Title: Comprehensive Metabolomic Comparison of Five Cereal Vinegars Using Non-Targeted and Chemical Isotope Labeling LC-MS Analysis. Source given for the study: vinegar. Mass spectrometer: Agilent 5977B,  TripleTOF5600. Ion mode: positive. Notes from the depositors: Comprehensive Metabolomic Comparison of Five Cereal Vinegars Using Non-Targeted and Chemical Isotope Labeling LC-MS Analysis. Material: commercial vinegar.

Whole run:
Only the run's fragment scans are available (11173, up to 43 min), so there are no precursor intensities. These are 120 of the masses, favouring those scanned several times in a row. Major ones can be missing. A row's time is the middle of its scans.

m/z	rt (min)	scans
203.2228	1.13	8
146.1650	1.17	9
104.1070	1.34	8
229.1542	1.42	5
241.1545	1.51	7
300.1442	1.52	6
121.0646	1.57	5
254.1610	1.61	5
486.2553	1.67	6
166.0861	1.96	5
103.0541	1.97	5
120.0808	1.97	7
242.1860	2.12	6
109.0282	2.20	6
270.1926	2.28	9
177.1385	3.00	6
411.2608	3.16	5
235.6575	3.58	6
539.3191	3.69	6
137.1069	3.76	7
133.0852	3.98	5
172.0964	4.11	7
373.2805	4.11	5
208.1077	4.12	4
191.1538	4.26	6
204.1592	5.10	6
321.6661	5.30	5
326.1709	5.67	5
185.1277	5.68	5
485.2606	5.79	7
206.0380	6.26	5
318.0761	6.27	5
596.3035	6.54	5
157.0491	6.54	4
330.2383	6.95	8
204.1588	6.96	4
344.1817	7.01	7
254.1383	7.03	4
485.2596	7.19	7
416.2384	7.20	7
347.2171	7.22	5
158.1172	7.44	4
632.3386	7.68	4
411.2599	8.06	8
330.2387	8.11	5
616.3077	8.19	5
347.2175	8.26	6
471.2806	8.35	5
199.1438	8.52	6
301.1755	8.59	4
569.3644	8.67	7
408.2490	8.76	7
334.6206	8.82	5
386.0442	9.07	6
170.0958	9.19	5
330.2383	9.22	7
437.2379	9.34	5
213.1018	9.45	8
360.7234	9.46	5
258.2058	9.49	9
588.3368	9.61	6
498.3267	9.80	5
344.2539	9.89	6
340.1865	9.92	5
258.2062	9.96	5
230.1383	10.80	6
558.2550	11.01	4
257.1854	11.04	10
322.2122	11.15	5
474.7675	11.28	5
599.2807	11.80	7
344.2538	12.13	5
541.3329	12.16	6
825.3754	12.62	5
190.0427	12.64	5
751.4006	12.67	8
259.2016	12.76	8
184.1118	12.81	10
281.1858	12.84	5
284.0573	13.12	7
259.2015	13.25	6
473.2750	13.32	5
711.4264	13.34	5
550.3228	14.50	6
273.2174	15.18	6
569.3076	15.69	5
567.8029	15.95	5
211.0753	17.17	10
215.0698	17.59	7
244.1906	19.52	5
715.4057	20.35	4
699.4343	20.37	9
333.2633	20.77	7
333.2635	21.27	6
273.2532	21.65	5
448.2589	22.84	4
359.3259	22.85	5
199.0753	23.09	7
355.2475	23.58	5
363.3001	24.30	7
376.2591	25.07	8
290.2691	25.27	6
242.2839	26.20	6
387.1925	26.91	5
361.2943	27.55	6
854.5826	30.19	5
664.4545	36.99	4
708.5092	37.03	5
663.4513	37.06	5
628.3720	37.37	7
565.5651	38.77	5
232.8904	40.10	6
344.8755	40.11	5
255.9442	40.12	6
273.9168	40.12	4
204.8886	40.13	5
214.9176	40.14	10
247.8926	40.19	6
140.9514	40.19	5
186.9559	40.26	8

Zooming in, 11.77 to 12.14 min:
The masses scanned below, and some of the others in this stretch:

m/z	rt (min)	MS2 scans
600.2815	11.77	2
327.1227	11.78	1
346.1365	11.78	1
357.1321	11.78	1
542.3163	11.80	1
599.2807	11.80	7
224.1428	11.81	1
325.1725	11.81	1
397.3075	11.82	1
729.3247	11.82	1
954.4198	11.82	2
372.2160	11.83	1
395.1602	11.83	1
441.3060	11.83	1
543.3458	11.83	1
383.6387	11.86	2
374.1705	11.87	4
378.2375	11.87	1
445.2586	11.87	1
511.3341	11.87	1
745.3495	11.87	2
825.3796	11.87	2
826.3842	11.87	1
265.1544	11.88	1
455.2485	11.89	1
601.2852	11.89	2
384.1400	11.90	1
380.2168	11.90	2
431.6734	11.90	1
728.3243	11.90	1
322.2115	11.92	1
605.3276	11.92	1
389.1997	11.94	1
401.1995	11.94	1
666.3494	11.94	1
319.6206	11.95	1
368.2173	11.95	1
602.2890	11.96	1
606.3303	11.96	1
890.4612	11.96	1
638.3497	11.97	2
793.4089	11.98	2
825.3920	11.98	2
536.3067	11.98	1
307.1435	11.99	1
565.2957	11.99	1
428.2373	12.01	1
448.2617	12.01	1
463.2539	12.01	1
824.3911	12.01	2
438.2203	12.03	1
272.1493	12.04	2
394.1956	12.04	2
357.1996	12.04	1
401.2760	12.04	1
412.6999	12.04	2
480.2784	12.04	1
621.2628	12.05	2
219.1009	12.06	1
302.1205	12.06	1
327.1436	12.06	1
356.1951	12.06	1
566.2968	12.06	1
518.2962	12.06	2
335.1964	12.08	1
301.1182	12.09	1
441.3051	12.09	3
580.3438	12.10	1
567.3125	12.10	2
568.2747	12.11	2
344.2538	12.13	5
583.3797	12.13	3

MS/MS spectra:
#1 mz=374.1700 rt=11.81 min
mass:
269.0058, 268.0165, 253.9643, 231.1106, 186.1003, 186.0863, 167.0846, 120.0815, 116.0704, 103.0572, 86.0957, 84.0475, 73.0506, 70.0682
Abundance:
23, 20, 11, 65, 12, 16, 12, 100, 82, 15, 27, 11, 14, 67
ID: Tentatively O=C1CCC(C(=O)NC(Cc2ccccc2)C(=O)N2CCCC2C(=O)O)N1 or a related isomer (C19H23N3O5, [M+H]+). (p = 0.57).
Fragment ions:
  m/z 86.0957 C5H12N+
  m/z 116.0704 C5H10NO2+
  m/z 120.0815 C8H10N+
  m/z 167.0846 C13H11+
  m/z 186.0863 C7H12N3O3+

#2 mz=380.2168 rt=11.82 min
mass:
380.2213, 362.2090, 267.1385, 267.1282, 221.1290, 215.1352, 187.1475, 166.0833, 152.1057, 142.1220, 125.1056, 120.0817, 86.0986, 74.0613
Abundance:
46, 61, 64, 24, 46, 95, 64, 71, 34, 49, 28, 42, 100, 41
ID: The ion is C19H30N3O5+. (p = 1.00). Class: Polypeptides.
Fragment ions:
  m/z 74.0613 C3H8NO+
  m/z 120.0817 C8H10N+
  m/z 142.1220 C8H16NO+
  m/z 166.0833 C4H12N3O4+
  m/z 187.1475 C14H19+
  m/z 221.1290 C12H17N2O2+
  m/z 267.1385 C18H19O2+
  m/z 362.2090 C19H28N3O4+ (loss of H2O)
  m/z 380.2213 C19H30N3O5+ precursor

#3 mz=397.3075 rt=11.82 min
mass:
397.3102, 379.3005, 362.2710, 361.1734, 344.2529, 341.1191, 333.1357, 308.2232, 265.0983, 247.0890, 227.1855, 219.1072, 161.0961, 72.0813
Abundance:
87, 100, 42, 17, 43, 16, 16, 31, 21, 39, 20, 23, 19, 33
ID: Mass differences fit H2O + NH3 to 362.2710. Low-mass fragments fit 72.0813 C4H10N+.

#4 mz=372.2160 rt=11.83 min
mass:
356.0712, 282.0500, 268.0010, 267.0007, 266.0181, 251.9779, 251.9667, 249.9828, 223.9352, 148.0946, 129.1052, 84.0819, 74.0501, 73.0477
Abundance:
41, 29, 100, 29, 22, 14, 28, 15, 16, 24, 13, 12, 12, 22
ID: Low-mass fragments fit 84.0819 C5H10N+.

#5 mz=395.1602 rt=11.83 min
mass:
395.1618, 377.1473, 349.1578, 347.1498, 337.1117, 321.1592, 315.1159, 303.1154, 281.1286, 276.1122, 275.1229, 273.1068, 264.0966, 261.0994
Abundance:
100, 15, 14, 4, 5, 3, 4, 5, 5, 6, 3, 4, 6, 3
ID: Likely formula C22H22N2O5 ([M+H]+, ion C22H23N2O5+). (p = 0.81).
Possible structures for C22H22N2O5 [M+H]+ (probability):
  38% Cc1ccc(C2=NN(C(=O)CCCC(=O)O)C(c3ccc4c(c3)OCO4)C2)cc1
  62% not listed
Fragment ions:
  m/z 261.0994 C14H15NO4+•
  m/z 276.1122 C14H16N2O4+•
  m/z 281.1286 C17H17N2O2+
  m/z 303.1154 C19H15N2O2+ (loss of C3H8O3)
  m/z 321.1592 C20H21N2O2+ (loss of C2H2O3)
  m/z 377.1473 C22H21N2O4+ (loss of H2O)
  m/z 395.1618 C22H23N2O5+ precursor

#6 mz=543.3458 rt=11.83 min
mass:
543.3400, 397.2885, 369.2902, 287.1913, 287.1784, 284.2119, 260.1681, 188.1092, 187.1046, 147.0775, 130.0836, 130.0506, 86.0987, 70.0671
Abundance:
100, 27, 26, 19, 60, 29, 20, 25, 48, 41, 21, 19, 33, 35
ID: Mass differences fit C6H10O4 to 397.2885. Low-mass fragments fit 130.0506 C5H8NO3+.

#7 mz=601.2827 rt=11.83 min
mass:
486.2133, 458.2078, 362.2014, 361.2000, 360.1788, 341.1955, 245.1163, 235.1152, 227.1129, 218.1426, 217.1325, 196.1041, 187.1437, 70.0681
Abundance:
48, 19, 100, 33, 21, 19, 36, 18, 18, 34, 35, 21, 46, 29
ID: No confident match or formula.

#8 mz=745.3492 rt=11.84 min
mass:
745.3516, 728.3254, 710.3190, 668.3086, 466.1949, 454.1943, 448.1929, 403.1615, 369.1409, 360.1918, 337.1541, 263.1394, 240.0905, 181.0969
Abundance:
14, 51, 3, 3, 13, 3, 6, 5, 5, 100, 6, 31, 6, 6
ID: Likely formula C34H45N7O11 ([M+NH4]+, ion C34H49N8O11+). (p = 0.86).
Fragment ions:
  m/z 181.0969 C9H13N2O2+
  m/z 263.1394 C14H19N2O3+
  m/z 728.3254 C34H46N7O11+ (loss of NH3)
  m/z 745.3516 C34H49N8O11+ precursor

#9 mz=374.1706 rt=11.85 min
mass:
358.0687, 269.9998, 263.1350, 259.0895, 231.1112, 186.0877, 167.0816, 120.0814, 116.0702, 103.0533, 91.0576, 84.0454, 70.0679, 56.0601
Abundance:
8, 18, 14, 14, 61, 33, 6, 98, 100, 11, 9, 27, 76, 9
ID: Tentatively O=C1CCC(C(=O)NC(Cc2ccccc2)C(=O)N2CCCC2C(=O)O)N1 or a related isomer (C19H23N3O5, [M+H]+). (p = 0.58).
Fragment ions:
  m/z 84.0454 C4H6NO+
  m/z 103.0533 C8H7+
  m/z 116.0702 C5H10NO2+
  m/z 120.0814 C8H10N+
  m/z 167.0816 C8H11N2O2+
  m/z 186.0877 C7H12N3O3+

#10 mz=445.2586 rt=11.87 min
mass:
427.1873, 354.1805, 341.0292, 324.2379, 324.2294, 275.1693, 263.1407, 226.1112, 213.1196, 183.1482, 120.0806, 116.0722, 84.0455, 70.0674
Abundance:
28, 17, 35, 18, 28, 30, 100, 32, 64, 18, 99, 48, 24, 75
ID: Low-mass fragments fit 120.0806 C8H10N+, 84.0455 C4H6NO+. Often a marker: 120.0806 (phenylalanine immonium), 84.0455 (glutamate or glutamine fragment); isomers are possible.

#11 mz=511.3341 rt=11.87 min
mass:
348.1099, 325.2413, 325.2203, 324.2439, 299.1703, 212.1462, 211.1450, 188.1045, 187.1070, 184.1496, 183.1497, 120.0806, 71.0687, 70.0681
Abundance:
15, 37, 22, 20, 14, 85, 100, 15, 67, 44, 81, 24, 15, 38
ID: Ion formula probably C25H44N5O6+. What was isolated is the M+1 isotope of that ion. (p = 0.72)

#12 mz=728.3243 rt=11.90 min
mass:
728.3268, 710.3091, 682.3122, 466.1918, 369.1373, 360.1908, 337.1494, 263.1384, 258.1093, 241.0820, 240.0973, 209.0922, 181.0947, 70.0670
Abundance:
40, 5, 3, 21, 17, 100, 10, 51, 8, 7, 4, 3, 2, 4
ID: Elutes with scan 8, and together they fit one molecule, C34H45N7O11, as [M+NH4]+ there and [M+H]+ here. That would make the ion C34H46N7O11+.
Fragment ions:
  m/z 240.0973 C10H14N3O4+
  m/z 263.1384 C14H19N2O3+
  m/z 728.3268 C34H46N7O11+ precursor

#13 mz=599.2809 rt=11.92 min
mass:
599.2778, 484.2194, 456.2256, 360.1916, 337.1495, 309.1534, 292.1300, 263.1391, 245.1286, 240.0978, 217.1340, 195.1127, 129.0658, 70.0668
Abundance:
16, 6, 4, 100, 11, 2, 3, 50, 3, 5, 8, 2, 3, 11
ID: Ion formula probably C29H39N6O8+. (p = 0.56).
Fragment ions:
  m/z 217.1340 C13H17N2O+
  m/z 240.0978 C10H14N3O4+
  m/z 263.1391 C14H19N2O3+
  m/z 360.1916 C19H26N3O4+
  m/z 484.2194 C24H30N5O6+
  m/z 599.2778 C29H39N6O8+ precursor

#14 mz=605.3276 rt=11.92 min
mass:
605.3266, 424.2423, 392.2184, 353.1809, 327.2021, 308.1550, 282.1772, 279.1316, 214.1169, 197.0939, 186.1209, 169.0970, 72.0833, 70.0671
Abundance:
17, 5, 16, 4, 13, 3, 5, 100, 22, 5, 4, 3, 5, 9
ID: Likely formula C29H44N6O8 ([M+H]+, ion C29H45N6O8+). (p = 0.99).
Fragment ions:
  m/z 214.1169 C7H14N6O2+•
  m/z 282.1772 C9H24N5O5+
  m/z 392.2184 C20H30N3O5+
  m/z 605.3266 C29H45N6O8+ precursor

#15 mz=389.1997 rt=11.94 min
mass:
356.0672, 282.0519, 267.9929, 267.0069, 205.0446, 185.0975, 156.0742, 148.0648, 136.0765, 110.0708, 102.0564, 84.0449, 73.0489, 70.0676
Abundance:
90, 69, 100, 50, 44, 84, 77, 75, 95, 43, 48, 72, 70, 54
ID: Low-mass fragments fit 136.0765 C8H10NO+, 110.0708 C5H8N3+, 84.0449 C4H6NO+. Often a marker: 136.0765 (tyrosine immonium), 110.0708 (histidine immonium), 84.0449 (glutamate or glutamine fragment); isomers are possible.

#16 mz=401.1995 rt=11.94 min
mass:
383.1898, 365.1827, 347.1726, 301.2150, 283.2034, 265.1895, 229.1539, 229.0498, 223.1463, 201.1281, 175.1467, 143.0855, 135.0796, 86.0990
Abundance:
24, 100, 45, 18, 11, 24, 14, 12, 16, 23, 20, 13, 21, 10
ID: Mass differences fit H2O to 383.1898. Low-mass fragments fit 143.0855 C11H11+.

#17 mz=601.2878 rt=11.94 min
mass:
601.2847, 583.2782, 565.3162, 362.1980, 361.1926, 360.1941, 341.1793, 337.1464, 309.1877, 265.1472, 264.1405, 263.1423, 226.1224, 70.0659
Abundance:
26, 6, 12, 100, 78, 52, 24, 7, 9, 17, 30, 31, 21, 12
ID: Mass differences fit HCl to 565.3162. Low-mass fragments fit 70.0659 C4H8N+.

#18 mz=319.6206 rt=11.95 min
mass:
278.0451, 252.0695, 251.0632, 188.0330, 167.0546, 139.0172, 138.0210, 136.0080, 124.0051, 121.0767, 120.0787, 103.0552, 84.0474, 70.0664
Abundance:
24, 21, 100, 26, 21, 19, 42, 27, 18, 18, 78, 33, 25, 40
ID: Low-mass fragments fit 103.0552 C8H7+.

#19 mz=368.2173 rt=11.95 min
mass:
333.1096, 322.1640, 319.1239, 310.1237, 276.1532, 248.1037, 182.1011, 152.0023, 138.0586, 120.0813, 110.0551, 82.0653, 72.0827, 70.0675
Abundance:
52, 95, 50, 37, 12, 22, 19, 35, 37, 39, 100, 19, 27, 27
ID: Low-mass fragments fit 120.0813 C8H10N+, 82.0653 C5H8N+. Often a marker: 120.0813 (phenylalanine immonium); isomers are possible.

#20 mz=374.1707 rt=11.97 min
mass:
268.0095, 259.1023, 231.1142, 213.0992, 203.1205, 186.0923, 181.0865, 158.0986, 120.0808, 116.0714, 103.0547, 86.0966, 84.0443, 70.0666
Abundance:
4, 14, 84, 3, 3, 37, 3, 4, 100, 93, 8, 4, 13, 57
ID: Tentatively O=C1CCC(C(=O)NC(Cc2ccccc2)C(=O)N2CCCC2C(=O)O)N1 or a related isomer (C19H23N3O5, [M+H]+). (p = 0.60).
Fragment ions:
  m/z 84.0443 C4H6NO+
  m/z 86.0966 C5H12N+
  m/z 103.0547 C8H7+
  m/z 116.0714 C5H10NO2+
  m/z 120.0808 C8H10N+
  m/z 186.0923 C12H12NO+
  m/z 231.1142 C13H15N2O2+

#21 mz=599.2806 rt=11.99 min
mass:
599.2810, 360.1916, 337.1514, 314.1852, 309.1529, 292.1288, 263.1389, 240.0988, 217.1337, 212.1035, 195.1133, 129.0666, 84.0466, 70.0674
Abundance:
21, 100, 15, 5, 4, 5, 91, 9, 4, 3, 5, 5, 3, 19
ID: Ion formula probably C29H39N6O8+. (p = 0.56).
Fragment ions:
  m/z 129.0666 C5H9N2O2+
  m/z 195.1133 C10H15N2O2+
  m/z 240.0988 C10H14N3O4+
  m/z 263.1389 C14H19N2O3+
  m/z 292.1288 C14H18N3O4+
  m/z 337.1514 C15H21N4O5+
  m/z 360.1916 C19H26N3O4+
  m/z 599.2810 C29H39N6O8+ precursor

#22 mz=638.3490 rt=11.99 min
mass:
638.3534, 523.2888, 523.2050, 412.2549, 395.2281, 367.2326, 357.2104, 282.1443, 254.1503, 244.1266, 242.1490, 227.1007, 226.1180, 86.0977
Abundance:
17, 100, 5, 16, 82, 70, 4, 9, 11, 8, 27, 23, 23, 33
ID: Likely formula C29H47N7O9 ([M+H]+, ion C29H48N7O9+). (p = 0.97). Class: Polypeptides.
Fragment ions:
  m/z 226.1180 C10H16N3O3+
  m/z 244.1266 C5H18N5O6+
  m/z 254.1503 C12H20N3O3+
  m/z 282.1443 C13H20N3O4+
  m/z 638.3534 C29H48N7O9+ precursor

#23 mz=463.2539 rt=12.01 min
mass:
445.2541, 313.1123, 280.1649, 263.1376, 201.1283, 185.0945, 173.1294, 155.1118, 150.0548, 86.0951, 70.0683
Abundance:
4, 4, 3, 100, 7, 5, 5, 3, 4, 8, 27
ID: Likely formula C23H34N4O6 ([M+H]+, ion C23H35N4O6+). (p = 0.98).
Possible structures for C23H34N4O6 [M+H]+ (probability):
  5% CCC(C)C(N)C(=O)NC(CO)C(=O)N1CCCC1C(=O)NC(Cc1ccccc1)C(=O)O (in silico)
  5% CC(C)CC(N)C(=O)NC(CO)C(=O)N1CCCC1C(=O)NC(Cc1ccccc1)C(=O)O (in silico)
  90% not listed
Fragment ions:
  m/z 150.0548 C8H8NO2+
  m/z 173.1294 C8H17N2O2+
  m/z 201.1283 C14H17O+
  m/z 263.1376 C14H19N2O3+

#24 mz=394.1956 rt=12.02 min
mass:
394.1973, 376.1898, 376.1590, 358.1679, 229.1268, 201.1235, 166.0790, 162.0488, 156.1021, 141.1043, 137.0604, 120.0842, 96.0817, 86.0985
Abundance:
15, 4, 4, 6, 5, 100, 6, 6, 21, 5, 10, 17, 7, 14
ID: Ion formula probably C19H28N3O6+. (p = 0.70).
Possible structures for C19H27N3O6 [M+H]+ (probability):
  17% Asp-Leu-Phe, CC(C)CC(NC(=O)C(N)CC(=O)O)C(=O)NC(Cc1ccccc1)C(=O)O
  9% Asp-Ile-Phe, CCC(C)C(NC(=O)C(N)CC(=O)O)C(=O)NC(Cc1ccccc1)C(=O)O
  5% Leu-Asp-Phe, CC(C)CC(N)C(=O)NC(CC(=O)O)C(=O)NC(Cc1ccccc1)C(=O)O
  3% Glu-Val-Phe, CC(C)C(NC(=O)C(N)CCC(=O)O)C(=O)NC(Cc1ccccc1)C(=O)O
  66% not listed
Fragment ions:
  m/z 96.0817 C6H10N+
  m/z 137.0604 C8H9O2+
  m/z 156.1021 C8H14NO2+
  m/z 201.1235 C9H17N2O3+
  m/z 376.1898 C19H26N3O5+ (loss of H2O)
  m/z 394.1973 C19H28N3O6+ precursor

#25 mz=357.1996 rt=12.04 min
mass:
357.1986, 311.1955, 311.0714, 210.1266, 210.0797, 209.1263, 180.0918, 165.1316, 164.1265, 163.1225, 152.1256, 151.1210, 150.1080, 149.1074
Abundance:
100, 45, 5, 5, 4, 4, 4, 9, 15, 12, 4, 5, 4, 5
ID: Mass differences fit CH2O2 to 311.1955. Low-mass fragments fit 149.1074 C9H13N2+.

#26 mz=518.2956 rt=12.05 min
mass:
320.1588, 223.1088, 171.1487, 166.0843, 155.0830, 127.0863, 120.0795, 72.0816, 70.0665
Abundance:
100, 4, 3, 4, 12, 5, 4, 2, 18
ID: Likely formula C26H39N5O6 ([M+H]+, ion C26H40N5O6+). (p = 0.98).
Possible structures for C26H39N5O6 [M+H]+ (probability):
  17% CC(C)C(N)C(=O)NC(C(=O)N1CCCC1C(=O)NCC(=O)NC(Cc1ccccc1)C(=O)O)C(C)C (in silico)
  83% not listed
Fragment ions:
  m/z 127.0863 C6H11N2O+

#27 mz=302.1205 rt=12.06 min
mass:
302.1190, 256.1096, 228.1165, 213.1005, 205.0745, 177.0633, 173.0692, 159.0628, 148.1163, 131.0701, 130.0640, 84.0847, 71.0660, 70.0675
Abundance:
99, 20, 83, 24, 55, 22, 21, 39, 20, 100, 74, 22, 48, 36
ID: Ion formula probably C16H17N2O4+. What was isolated is the M+1 isotope of that ion.

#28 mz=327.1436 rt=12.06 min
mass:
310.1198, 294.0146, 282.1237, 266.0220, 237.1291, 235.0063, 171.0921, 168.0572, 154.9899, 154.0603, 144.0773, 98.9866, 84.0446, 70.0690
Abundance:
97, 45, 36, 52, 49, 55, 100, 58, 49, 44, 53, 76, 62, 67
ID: Formula only (level 4): C13H25N2O4P, [M+Na]+.
Fragment ions:
  m/z 84.0446 C4H6NO+
  m/z 154.9899 C6H4O3P+
  m/z 282.1237 C12H22NNaO3P+ (loss of CH3NO)
  m/z 310.1198 C13H22NNaO4P+ (loss of NH3)

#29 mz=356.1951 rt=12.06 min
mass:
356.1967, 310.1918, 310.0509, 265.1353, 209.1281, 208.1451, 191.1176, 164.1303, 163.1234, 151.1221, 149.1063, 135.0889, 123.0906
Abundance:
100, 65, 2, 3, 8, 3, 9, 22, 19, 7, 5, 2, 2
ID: Ion formula probably C20H26N3O3+. (p = 0.61).
Fragment ions:
  m/z 151.1221 C9H15N2+
  m/z 163.1234 C10H15N2+
  m/z 164.1303 C10H16N2+•
  m/z 191.1176 C11H15N2O+
  m/z 208.1451 C11H18N3O+
  m/z 209.1281 C11H17N2O2+
  m/z 265.1353 C17H17N2O+ (loss of C3H9NO2)
  m/z 310.1918 C19H24N3O+ (loss of CH2O2)
  m/z 356.1967 C20H26N3O3+ precursor

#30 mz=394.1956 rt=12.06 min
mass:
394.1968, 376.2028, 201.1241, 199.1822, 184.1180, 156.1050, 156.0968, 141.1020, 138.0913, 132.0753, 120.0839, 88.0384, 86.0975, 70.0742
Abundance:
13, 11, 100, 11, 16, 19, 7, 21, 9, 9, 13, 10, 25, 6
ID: Likely formula C19H27N3O6 ([M+H]+, ion C19H28N3O6+). (p = 0.80).
Possible structures for C19H27N3O6 [M+H]+ (probability):
  38% Asp-Leu-Phe, CC(C)CC(NC(=O)C(N)CC(=O)O)C(=O)NC(Cc1ccccc1)C(=O)O
  9% Leu-Asp-Phe, CC(C)CC(N)C(=O)NC(CC(=O)O)C(=O)NC(Cc1ccccc1)C(=O)O
  6% Asp-Ile-Phe, CCC(C)C(NC(=O)C(N)CC(=O)O)C(=O)NC(Cc1ccccc1)C(=O)O
  5% Ile-Asp-Phe, CCC(C)C(N)C(=O)NC(CC(=O)O)C(=O)NC(Cc1ccccc1)C(=O)O
  42% not listed
Fragment ions:
  m/z 86.0975 C5H12N+
  m/z 88.0384 C3H6NO2+
  m/z 138.0913 C8H12NO+
  m/z 141.1020 C7H13N2O+
  m/z 199.1822 C11H23N2O+
  m/z 201.1241 C9H17N2O3+
  m/z 394.1968 C19H28N3O6+ precursor

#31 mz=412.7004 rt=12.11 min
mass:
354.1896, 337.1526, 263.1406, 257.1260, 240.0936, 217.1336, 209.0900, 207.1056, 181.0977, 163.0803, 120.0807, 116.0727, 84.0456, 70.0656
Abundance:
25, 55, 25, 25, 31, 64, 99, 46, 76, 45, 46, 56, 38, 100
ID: Low-mass fragments fit 120.0807 C8H10N+, 84.0456 C4H6NO+, 70.0656 C4H8N+. Often a marker: 120.0807 (phenylalanine immonium), 84.0456 (glutamate or glutamine fragment), 70.0656 (proline immonium); isomers are possible.

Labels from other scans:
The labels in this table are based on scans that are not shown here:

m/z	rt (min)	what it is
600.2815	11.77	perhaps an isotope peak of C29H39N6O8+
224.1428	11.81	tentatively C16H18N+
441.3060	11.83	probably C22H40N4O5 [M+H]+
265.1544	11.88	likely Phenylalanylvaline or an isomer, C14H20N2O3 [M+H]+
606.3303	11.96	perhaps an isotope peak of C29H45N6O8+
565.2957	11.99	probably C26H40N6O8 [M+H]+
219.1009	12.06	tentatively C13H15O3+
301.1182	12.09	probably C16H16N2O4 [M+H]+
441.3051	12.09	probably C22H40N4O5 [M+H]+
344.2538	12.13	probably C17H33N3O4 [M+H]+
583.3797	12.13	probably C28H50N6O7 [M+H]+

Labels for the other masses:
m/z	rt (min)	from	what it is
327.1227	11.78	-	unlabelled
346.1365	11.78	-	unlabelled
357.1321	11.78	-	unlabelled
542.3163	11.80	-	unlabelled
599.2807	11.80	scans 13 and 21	tentatively C29H39N6O8+
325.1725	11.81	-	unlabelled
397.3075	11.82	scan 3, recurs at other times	unlabelled (perhaps background, or a peak's tail)
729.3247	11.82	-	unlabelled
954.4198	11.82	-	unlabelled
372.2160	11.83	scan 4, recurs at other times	unlabelled (perhaps background, or a peak's tail)
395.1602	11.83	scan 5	probably C22H22N2O5 [M+H]+
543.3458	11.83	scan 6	unlabelled
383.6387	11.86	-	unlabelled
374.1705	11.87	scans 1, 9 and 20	tentatively O=C1CCC(C(=O)NC(Cc2ccccc2)C(=O)N2CCCC2C(=O)O)N1 or an isomer, C19H23N3O5 [M+H]+
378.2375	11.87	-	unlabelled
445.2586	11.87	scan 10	unlabelled
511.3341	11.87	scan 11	perhaps an isotope peak of C25H44N5O6+
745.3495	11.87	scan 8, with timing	probably [M+NH4]+ of the molecule that gives 728.3243 (C34H45N7O11)
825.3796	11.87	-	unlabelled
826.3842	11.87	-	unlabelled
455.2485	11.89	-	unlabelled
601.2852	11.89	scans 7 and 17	unlabelled
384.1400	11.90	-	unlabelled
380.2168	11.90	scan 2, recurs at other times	C19H30N3O5+ (perhaps background, or a peak's tail)
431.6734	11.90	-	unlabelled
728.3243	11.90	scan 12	probably C34H45N7O11 [M+H]+
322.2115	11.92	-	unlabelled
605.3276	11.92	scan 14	probably C29H44N6O8 [M+H]+
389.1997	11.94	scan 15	unlabelled
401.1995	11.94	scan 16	unlabelled
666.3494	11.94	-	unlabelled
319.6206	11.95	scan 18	unlabelled
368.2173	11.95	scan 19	unlabelled
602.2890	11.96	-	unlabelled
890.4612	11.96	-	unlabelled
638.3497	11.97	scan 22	probably C29H47N7O9 [M+H]+
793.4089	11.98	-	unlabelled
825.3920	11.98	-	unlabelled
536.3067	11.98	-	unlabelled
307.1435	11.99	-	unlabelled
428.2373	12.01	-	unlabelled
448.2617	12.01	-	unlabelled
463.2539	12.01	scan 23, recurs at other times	probably C23H34N4O6 [M+H]+ (perhaps background, or a peak's tail)
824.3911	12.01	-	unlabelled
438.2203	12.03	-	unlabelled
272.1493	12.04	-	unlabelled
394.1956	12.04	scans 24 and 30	probably C19H27N3O6 [M+H]+
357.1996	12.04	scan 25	unlabelled
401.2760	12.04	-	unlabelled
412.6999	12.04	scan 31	unlabelled
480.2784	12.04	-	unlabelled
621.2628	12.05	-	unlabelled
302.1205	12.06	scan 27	perhaps an isotope peak of C16H17N2O4+
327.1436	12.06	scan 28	probably C13H25N2O4P [M+Na]+
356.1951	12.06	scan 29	tentatively C20H26N3O3+
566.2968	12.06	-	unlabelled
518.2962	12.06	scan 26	probably C26H39N5O6 [M+H]+
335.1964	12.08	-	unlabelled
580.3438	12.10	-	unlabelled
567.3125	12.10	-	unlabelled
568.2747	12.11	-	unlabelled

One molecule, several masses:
- At 11.90 min, 2 masses probably come from one molecule, C34H45N7O11: 728.3243 [M+H]+ and 745.3495 [M+NH4]+.